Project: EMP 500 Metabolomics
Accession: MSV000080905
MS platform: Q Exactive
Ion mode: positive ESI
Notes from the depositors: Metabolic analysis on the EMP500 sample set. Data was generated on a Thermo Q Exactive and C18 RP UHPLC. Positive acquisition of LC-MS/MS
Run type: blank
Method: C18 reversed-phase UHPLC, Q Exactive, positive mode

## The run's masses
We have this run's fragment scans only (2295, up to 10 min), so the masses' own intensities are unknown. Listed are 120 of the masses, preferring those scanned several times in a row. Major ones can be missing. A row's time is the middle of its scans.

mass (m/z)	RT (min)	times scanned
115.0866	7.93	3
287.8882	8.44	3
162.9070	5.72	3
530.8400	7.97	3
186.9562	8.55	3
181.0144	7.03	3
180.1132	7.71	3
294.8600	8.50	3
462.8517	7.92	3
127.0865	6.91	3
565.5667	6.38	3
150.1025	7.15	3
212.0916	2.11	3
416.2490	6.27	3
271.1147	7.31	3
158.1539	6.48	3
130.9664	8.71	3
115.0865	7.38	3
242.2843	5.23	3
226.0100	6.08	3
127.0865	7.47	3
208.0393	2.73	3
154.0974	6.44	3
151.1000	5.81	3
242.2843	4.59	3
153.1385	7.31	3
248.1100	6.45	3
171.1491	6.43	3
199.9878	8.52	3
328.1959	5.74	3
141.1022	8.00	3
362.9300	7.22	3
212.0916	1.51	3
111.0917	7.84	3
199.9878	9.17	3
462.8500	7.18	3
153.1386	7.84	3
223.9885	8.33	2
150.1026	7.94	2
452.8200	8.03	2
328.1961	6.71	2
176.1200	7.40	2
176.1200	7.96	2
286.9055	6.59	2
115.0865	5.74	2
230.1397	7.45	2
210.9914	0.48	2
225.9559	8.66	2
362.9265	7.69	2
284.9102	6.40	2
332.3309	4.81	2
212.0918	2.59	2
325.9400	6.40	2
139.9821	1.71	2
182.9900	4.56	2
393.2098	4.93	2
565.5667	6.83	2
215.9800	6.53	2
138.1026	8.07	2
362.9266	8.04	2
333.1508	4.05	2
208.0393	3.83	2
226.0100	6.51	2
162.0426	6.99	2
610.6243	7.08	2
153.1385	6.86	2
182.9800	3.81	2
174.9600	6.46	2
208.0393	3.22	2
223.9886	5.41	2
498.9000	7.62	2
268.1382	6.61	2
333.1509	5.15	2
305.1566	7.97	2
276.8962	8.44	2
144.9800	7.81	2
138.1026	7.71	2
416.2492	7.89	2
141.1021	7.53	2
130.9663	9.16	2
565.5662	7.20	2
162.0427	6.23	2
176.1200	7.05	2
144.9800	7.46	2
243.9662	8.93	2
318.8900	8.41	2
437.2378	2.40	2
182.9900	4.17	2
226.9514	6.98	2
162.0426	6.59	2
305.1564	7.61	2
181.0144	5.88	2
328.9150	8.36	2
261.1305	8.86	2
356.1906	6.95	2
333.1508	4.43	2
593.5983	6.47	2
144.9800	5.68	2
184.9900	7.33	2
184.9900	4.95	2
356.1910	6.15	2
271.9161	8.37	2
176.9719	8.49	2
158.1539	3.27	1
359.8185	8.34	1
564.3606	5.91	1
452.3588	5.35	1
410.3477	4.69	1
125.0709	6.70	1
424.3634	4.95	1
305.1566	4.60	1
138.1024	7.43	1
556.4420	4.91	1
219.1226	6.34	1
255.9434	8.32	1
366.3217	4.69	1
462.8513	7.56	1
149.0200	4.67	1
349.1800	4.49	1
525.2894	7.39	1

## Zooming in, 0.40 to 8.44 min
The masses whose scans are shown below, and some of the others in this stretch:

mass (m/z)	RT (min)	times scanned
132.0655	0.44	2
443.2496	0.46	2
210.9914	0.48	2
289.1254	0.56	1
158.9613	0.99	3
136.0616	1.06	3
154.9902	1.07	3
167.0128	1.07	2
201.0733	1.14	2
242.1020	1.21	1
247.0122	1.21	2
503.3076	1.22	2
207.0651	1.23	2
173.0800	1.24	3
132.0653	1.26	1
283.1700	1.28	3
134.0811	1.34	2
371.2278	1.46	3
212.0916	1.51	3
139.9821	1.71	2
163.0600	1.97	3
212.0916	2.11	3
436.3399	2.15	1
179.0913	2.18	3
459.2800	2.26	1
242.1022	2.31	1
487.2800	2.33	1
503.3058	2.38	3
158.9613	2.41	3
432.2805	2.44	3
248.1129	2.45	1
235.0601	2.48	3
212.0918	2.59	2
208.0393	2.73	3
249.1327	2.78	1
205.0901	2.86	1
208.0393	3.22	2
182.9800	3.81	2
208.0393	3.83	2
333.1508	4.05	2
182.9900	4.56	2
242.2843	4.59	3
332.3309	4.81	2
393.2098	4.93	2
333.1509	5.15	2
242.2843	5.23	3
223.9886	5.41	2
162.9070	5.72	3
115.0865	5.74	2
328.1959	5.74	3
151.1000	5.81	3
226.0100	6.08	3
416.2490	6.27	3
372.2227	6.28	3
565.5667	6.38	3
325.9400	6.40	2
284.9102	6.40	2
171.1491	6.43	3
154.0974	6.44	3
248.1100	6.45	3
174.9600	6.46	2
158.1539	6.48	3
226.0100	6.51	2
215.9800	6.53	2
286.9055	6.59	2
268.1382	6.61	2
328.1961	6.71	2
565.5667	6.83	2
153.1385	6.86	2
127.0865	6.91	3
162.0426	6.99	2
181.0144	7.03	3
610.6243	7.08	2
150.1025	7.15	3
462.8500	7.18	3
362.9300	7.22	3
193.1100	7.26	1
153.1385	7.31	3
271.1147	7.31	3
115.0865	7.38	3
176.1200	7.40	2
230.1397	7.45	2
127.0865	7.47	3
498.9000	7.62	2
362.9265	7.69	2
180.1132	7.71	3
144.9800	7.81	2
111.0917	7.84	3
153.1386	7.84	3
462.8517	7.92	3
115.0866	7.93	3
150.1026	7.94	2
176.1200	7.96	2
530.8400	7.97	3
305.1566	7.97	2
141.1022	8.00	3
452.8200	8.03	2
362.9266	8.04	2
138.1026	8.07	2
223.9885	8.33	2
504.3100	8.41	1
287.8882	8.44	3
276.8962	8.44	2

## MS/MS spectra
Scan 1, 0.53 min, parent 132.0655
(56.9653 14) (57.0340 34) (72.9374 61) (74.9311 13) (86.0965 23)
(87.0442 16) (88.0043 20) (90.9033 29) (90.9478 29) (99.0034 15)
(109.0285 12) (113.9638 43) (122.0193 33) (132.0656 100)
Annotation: Ion formula probably C5H10NO3+. Some main peaks are unassigned, so the spectrum may be mixed.

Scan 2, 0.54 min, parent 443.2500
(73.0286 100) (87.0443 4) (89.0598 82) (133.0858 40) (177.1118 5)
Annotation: Likely formula C19H38O11 ([M+H]+, ion C19H39O11+).
Peak assignments:
73.0286 C3H5O2+
89.0598 C4H9O2+
177.1118 C8H17O4+
Candidates for C19H38O11 [M+H]+, with the chance of each:
O=COCCOCCOCCOCCOCCOCCOCCOCCOCCO (in silico), p=17%
O=C(O)CCOCCOCCOCCOCCOCCOCCOCCOCCO, p=5%
something else, p=78%

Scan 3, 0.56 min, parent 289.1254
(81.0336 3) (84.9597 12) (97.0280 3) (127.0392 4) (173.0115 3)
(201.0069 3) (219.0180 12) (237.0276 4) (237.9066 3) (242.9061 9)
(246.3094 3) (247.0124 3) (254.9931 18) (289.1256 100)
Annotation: Ion formula probably C11H22NaO7+. Another ion of the same compound would help confirm this.

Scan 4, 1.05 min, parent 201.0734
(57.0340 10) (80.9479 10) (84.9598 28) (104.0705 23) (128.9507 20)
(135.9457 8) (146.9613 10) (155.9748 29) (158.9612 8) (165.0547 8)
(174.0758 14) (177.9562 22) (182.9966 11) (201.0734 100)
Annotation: Reads as inorganic or metal-containing ion. A better scan would help confirm this.

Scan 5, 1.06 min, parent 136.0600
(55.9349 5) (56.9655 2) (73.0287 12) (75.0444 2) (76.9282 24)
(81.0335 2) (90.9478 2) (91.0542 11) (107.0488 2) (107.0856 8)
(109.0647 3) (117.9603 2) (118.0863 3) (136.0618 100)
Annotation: Ion formula C4H10NO4+; adduct and structure open. Possibly formed in the source.

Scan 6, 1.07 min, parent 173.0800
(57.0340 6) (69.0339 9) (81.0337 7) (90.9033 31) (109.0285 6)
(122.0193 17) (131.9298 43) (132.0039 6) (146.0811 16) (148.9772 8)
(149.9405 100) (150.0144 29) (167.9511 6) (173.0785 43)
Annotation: Ion formula probably C8H13O4+. A better scan would help confirm this. Some main peaks are unassigned, so the spectrum may be mixed.

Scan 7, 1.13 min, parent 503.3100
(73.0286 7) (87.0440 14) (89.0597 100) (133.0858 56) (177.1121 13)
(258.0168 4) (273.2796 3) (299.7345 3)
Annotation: Ranked ion formulas (unconfirmed): C28H43N2O6+, score 0.20. Small ions: 89.0597 C4H9O2+, 87.0440 C4H7O2+, 73.0286 C3H5O2+. Often a marker: 89.0597 (polyethylene glycol unit); isomers are possible.

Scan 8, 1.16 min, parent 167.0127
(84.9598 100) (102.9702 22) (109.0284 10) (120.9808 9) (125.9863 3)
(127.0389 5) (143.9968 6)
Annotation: Reads as calcium adduct ion (CaC5H7N2O2+).

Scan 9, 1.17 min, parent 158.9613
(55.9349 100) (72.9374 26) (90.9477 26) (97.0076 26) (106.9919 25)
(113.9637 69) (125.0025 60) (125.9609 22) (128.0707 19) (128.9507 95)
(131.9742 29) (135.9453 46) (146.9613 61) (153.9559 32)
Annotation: Reads as salt cluster ion.

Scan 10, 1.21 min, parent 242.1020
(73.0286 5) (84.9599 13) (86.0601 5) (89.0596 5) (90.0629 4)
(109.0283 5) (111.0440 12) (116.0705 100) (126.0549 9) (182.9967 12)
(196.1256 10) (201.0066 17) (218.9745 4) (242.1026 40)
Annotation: Ion formula probably C11H16NO5+.
Peak assignments:
73.0286 C3H5O2+
86.0601 C4H8NO+
89.0596 C4H9O2+
109.0283 C6H5O2+
111.0440 C6H7O2+
116.0705 C5H10NO2+
126.0549 C6H8NO2+
242.1026 precursor

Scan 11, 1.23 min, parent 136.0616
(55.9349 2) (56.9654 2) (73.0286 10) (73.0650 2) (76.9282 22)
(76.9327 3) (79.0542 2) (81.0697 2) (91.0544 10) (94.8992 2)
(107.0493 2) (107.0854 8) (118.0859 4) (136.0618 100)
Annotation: Ion formula probably C5H6N5+. A better scan would help confirm this.

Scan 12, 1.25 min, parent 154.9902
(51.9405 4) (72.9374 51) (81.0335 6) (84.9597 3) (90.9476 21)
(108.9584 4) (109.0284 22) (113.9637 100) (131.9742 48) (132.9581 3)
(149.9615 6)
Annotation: Reads as inorganic or metal-containing ion.

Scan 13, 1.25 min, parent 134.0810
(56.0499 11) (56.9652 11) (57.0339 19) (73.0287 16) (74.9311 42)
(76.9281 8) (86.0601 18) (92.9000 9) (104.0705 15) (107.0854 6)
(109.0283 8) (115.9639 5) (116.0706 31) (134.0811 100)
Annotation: Ion formula C5H12NO3+; adduct and structure open.
Peak assignments:
56.0499 C3H6N+ loss of C2H6O3
57.0339 C3H5O+ loss of C2H7NO2
73.0287 C3H5O2+ loss of C2H7NO
86.0601 C4H8NO+ loss of CH4O2
104.0705 C4H10NO2+ loss of CH2O
116.0706 C5H10NO2+ loss of H2O
134.0811 precursor

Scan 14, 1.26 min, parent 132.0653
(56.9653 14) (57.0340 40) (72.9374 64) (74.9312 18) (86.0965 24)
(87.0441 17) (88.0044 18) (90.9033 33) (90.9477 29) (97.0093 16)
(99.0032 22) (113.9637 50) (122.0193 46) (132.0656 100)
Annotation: Ion formula probably C5H10NO3+. Some main peaks are unassigned, so the spectrum may be mixed.

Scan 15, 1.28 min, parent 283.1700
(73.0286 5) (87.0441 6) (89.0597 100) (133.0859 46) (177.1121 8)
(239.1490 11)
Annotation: Small ions: 89.0597 C4H9O2+, 87.0441 C4H7O2+, 73.0286 C3H5O2+. Often a marker: 89.0597 (polyethylene glycol unit); isomers are possible.

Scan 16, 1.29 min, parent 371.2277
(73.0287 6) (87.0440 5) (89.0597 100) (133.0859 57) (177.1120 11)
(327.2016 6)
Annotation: Likely Octaethylene glycol, OCCOCCOCCOCCOCCOCCOCCOCCO (C16H34O9, [M+H]+). Class: Organooxygen compounds.
Peak assignments:
73.0287 C3H5O2+
87.0440 C4H7O2+
89.0597 C4H9O2+ (*CCOCCO)
177.1120 C8H17O4+ (*CCOCCOCCOCCO)
327.2016 C14H31O8+ loss of C2H4O
Candidates for C16H34O9 [M+H]+, with the chance of each:
Octaethylene glycol, OCCOCCOCCOCCOCCOCCOCCOCCO, p=73%
something else, p=27%

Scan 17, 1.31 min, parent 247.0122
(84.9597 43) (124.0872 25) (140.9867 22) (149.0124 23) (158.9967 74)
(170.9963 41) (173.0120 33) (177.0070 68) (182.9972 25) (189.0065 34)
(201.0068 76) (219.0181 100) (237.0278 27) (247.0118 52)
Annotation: Reads as metal adduct ion.

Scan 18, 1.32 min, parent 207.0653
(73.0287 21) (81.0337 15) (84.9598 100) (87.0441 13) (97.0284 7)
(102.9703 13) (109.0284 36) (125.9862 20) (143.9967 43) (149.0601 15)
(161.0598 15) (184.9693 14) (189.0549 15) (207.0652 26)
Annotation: Ion formula C11H11O4+; adduct and structure open. A better scan would help confirm this. Some main peaks are unassigned, so the spectrum may be mixed.

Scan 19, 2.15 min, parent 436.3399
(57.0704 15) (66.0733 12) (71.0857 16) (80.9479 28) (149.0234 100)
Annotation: Ion formula probably C26H46NO4+.
Peak assignments:
57.0704 C4H9+
71.0857 C5H11+
149.0234 C8H5O3+

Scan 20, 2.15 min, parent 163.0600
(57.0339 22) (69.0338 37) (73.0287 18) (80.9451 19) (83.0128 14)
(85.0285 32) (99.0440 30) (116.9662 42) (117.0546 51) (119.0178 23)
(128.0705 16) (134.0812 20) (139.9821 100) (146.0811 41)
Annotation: Ion formula C6H11O5+; adduct and structure open. Some main peaks are unassigned, so the spectrum may be mixed.

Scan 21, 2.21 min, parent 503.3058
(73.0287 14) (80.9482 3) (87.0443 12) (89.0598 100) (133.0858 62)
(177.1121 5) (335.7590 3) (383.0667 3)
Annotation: Tentatively undecaethylene glycol, OCCOCCOCCOCCOCCOCCOCCOCCOCCOCCOCCO (C22H46O12, [M+H]+).
Peak assignments:
73.0287 C3H5O2+
87.0443 C4H7O2+
89.0598 C4H9O2+
177.1121 C8H17O4+
Candidates for C22H46O12 [M+H]+, with the chance of each:
undecaethylene glycol, OCCOCCOCCOCCOCCOCCOCCOCCOCCOCCOCCO, p=58%
something else, p=42%

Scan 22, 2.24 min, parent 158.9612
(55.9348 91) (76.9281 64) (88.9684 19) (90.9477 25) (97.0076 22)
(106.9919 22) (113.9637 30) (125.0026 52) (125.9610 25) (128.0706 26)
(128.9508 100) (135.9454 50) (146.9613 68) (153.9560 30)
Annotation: Reads as inorganic or metal-containing ion.

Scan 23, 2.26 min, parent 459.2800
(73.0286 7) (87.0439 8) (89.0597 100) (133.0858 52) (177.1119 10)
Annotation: Tentatively decaethylene glycol, OCCOCCOCCOCCOCCOCCOCCOCCOCCOCCO (C20H42O11, [M+H]+). Class: Organooxygen compounds.
Peak assignments:
73.0286 C3H5O2+
87.0439 C4H7O2+
89.0597 C4H9O2+
177.1119 C8H17O4+
Candidates for C20H42O11 [M+H]+, with the chance of each:
decaethylene glycol, OCCOCCOCCOCCOCCOCCOCCOCCOCCOCCO, p=67%
something else, p=33%

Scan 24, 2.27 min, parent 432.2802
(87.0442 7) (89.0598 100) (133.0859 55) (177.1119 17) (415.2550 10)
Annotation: Likely Nonaethylene glycol, OCCOCCOCCOCCOCCOCCOCCOCCOCCO (C18H38O10, [M+NH4]+).
Peak assignments:
87.0442 C4H7O2+
89.0598 C4H9O2+ (*CCOCCO)
177.1119 C8H17O4+ (*CCOCCOCCOCCO)
415.2550 C18H39O10+ loss of NH3
Candidates for C18H38O10 [M+NH4]+, with the chance of each:
Nonaethylene glycol, OCCOCCOCCOCCOCCOCCOCCOCCOCCO, p=88%
something else, p=12%

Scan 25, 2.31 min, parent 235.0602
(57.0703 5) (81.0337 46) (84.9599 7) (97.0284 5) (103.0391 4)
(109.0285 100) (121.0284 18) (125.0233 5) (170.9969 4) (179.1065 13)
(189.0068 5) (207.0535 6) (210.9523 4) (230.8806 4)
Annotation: [M+H]+ of C12H10O5; a weak lead is Cirsiumaldehyde, O=Cc1ccc(COCc2ccc(C=O)o2)o1 or something close to it.
Peak assignments:
81.0337 C5H5O+
97.0284 C5H5O2+
103.0391 C4H7O3+
109.0285 C6H5O2+
121.0284 C7H5O2+
125.0233 C6H5O3+
Candidates for C12H10O5 [M+H]+, with the chance of each:
Cirsiumaldehyde, O=Cc1ccc(COCc2ccc(C=O)o2)o1, p=28%
something else, p=72%

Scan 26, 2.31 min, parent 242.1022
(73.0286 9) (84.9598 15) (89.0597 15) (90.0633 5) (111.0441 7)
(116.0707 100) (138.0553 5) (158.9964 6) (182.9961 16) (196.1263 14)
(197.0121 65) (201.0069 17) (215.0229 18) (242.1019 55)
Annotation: Likely formula C11H15NO5 ([M+H]+, ion C11H16NO5+).

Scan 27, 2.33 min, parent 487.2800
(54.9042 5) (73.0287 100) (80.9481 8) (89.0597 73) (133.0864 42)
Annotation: Ranked ion formulas (unconfirmed): C27H39N2O6+, score 0.21; C25H44O7P+, score 0.13; C23H45NaO7P+, score 0.11. Small ions: 89.0597 C4H9O2+, 73.0287 C3H5O2+. Often a marker: 89.0597 (polyethylene glycol unit); isomers are possible.

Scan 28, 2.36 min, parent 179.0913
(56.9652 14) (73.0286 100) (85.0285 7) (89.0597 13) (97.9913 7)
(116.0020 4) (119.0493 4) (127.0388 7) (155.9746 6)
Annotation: Ion formula probably C7H15O5+.
Peak assignments:
73.0286 C3H5O2+
85.0285 C4H5O2+
89.0597 C4H9O2+ loss of C3H6O3
127.0388 C6H7O3+
Candidates for C7H14O5 [M+H]+, with the chance of each:
2-[2-(2-hydroxyethoxy)ethoxy]ethyl formate, O=COCCOCCOCCO, p=40%
something else, p=60%

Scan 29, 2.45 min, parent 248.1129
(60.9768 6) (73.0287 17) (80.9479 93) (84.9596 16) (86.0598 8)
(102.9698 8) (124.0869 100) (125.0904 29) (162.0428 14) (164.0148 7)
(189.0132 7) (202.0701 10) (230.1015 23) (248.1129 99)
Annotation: Ion formula probably C10H18NO6+. Another ion of the same compound would help confirm this.

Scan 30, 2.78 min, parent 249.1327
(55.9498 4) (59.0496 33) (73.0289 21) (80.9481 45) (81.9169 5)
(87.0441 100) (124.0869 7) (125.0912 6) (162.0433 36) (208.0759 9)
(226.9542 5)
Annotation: Ion formula probably C11H21O6+.
Peak assignments:
59.0496 C3H7O+
73.0289 C3H5O2+
87.0441 C4H7O2+

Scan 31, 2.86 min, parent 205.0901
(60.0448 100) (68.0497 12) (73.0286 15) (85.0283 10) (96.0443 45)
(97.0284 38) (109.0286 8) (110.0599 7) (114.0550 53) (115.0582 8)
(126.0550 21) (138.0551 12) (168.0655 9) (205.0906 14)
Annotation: Likely formula C8H15NO6 ([M+H-H2O]+, ion C8H14NO5+). The selected precursor is its M+1 isotope peak.

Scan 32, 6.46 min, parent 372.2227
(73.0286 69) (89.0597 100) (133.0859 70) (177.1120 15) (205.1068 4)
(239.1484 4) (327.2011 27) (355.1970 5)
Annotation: Likely formula C15H30O9 ([M+NH4]+, ion C15H34NO9+).
Peak assignments:
73.0286 C3H5O2+
89.0597 C4H9O2+
177.1120 C8H17O4+
327.2011 C14H31O8+ loss of CH3NO
355.1970 C15H31O9+ loss of NH3
Candidates for C15H30O9 [M+NH4]+, with the chance of each:
O=COCCOCCOCCOCCOCCOCCOCCO (in silico), p=22%
O=C(O)CCOCCOCCOCCOCCOCCOCCO, p=5%
something else, p=73%

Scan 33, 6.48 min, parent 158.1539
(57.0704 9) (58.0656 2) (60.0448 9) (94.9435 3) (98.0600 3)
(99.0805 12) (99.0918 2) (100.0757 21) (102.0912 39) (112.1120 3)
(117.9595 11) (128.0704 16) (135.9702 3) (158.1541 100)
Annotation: Likely formula C9H19NO ([M+H]+, ion C9H20NO+).
Peak assignments:
57.0704 C4H9+
58.0656 C3H8N+
60.0448 C2H6NO+ loss of C7H14
99.0805 C6H11O+ loss of C3H9N
100.0757 C5H10NO+ loss of C4H10
102.0912 C5H12NO+ loss of C4H8
112.1120 C7H14N+ loss of C2H6O
158.1541 precursor
Candidates for C9H19NO [M+H]+, with the chance of each:
N,N-dibutylformamide, CCCCN(C=O)CCCC, p=8%
N-heptylacetamide, CCCCCCCNC(C)=O, p=5%
3-methyl-N-propylpentanamide, CCCNC(=O)CC(C)CC, p=5%
something else, p=82%

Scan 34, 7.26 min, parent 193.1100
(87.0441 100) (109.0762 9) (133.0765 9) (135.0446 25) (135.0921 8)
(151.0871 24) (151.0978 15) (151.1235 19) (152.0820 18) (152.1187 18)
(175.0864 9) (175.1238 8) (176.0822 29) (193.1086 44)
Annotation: Small ions: 151.0871 C8H11N2O+, 135.0921 C8H11N2+, 109.0762 C6H9N2+.

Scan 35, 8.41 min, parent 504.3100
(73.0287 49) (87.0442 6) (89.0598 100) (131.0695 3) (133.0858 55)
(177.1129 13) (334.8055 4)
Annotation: Tentatively undecaethylene glycol, OCCOCCOCCOCCOCCOCCOCCOCCOCCOCCOCCO (C22H46O12, [M+H]+). The selected precursor is its M+1 isotope peak.

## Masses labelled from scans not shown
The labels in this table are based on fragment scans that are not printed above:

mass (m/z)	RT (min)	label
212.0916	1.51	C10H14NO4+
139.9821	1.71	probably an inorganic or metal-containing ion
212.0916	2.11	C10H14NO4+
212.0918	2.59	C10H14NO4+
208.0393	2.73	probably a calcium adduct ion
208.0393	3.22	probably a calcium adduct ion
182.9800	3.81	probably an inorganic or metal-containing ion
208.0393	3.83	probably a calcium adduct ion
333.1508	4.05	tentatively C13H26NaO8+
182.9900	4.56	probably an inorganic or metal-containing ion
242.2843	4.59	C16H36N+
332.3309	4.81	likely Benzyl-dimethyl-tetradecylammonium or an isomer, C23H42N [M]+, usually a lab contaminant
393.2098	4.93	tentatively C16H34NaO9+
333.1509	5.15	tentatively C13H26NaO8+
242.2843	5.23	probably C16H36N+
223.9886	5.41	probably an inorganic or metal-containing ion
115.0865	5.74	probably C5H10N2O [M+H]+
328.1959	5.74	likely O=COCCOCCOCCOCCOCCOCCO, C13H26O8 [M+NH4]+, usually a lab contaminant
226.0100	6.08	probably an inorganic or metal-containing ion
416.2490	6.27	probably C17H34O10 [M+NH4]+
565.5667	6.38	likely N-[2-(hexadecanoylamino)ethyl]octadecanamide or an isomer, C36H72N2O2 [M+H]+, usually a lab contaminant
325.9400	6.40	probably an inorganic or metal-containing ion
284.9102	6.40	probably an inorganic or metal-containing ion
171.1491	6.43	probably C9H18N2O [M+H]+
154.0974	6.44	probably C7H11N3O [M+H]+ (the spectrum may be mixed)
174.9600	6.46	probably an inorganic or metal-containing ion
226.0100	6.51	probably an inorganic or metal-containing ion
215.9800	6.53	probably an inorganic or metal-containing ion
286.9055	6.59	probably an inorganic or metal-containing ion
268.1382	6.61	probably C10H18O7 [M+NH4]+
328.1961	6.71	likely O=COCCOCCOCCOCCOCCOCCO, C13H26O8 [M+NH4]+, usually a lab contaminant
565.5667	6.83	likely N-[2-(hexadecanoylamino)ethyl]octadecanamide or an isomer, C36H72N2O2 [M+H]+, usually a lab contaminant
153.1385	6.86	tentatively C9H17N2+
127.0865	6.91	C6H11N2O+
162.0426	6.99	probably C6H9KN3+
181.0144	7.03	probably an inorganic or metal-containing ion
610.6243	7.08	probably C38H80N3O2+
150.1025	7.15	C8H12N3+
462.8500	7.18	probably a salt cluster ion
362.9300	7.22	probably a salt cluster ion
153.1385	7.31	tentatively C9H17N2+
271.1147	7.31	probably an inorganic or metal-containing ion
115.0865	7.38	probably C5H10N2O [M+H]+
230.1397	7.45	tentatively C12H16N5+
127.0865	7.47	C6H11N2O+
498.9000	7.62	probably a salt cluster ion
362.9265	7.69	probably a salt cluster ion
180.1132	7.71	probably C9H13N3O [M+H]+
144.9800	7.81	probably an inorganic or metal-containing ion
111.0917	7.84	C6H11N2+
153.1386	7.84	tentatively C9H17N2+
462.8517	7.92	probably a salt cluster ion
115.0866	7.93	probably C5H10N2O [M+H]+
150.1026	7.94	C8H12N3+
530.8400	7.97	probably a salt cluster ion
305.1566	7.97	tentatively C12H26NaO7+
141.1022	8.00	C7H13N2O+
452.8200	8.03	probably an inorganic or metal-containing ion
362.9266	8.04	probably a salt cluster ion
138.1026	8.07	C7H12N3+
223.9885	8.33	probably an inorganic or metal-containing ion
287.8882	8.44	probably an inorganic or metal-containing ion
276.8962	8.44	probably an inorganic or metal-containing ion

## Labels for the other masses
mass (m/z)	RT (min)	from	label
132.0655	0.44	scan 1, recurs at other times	tentatively C5H10NO3+ (the spectrum may be mixed) (perhaps background, or a peak's tail)
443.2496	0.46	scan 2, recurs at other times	probably C19H38O11 [M+H]+ (perhaps background, or a peak's tail)
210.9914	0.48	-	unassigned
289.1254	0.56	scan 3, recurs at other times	tentatively C11H22NaO7+ (perhaps background, or a peak's tail)
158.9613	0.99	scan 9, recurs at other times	probably a salt cluster ion (perhaps background, or a peak's tail)
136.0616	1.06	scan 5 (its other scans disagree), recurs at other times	probably C4H10NO4+ (perhaps background, or a peak's tail)
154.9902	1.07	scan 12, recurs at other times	probably an inorganic or metal-containing ion (perhaps background, or a peak's tail)
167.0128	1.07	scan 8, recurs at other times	probably a calcium adduct ion (perhaps background, or a peak's tail)
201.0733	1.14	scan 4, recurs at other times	probably an inorganic or metal-containing ion (perhaps background, or a peak's tail)
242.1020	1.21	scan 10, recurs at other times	tentatively C11H16NO5+ (perhaps background, or a peak's tail)
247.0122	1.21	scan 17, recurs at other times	probably a metal adduct ion (perhaps background, or a peak's tail)
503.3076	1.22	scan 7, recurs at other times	unassigned (perhaps background, or a peak's tail)
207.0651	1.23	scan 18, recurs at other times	probably C11H11O4+ (the spectrum may be mixed) (perhaps background, or a peak's tail)
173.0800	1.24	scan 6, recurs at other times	tentatively C8H13O4+ (the spectrum may be mixed) (perhaps background, or a peak's tail)
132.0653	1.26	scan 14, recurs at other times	tentatively C5H10NO3+ (the spectrum may be mixed) (perhaps background, or a peak's tail)
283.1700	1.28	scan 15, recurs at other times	unassigned (perhaps background, or a peak's tail)
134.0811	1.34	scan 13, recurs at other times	C5H12NO3+ (perhaps background, or a peak's tail)
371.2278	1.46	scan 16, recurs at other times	likely Octaethylene glycol, C16H34O9 [M+H]+, usually a lab contaminant (perhaps background, or a peak's tail)
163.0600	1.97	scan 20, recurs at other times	probably C6H11O5+ (the spectrum may be mixed) (perhaps background, or a peak's tail)
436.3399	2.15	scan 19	tentatively C26H46NO4+
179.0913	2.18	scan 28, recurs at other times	tentatively C7H15O5+ (perhaps background, or a peak's tail)
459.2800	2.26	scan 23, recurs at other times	tentatively decaethylene glycol, C20H42O11 [M+H]+, usually a lab contaminant (perhaps background, or a peak's tail)
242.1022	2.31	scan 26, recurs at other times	probably C11H15NO5 [M+H]+ (perhaps background, or a peak's tail)
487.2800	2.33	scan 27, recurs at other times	unassigned (perhaps background, or a peak's tail)
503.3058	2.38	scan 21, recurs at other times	tentatively undecaethylene glycol, C22H46O12 [M+H]+, usually a lab contaminant (perhaps background, or a peak's tail)
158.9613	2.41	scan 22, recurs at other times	probably an inorganic or metal-containing ion (perhaps background, or a peak's tail)
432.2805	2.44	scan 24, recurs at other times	likely Nonaethylene glycol, C18H38O10 [M+NH4]+, usually a lab contaminant (perhaps background, or a peak's tail)
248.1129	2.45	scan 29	tentatively C10H18NO6+
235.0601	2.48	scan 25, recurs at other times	tentatively Cirsiumaldehyde or an isomer, C12H10O5 [M+H]+ (perhaps background, or a peak's tail)
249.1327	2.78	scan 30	tentatively C11H21O6+
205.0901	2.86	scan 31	perhaps an isotope peak of C8H14NO5+
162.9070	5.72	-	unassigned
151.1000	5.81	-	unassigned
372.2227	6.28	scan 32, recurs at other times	probably C15H30O9 [M+NH4]+ (perhaps background, or a peak's tail)
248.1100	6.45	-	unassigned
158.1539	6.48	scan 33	probably C9H19NO [M+H]+
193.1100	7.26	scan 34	unassigned
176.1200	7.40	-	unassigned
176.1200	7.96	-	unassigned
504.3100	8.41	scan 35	perhaps an isotope peak of C22H47O12+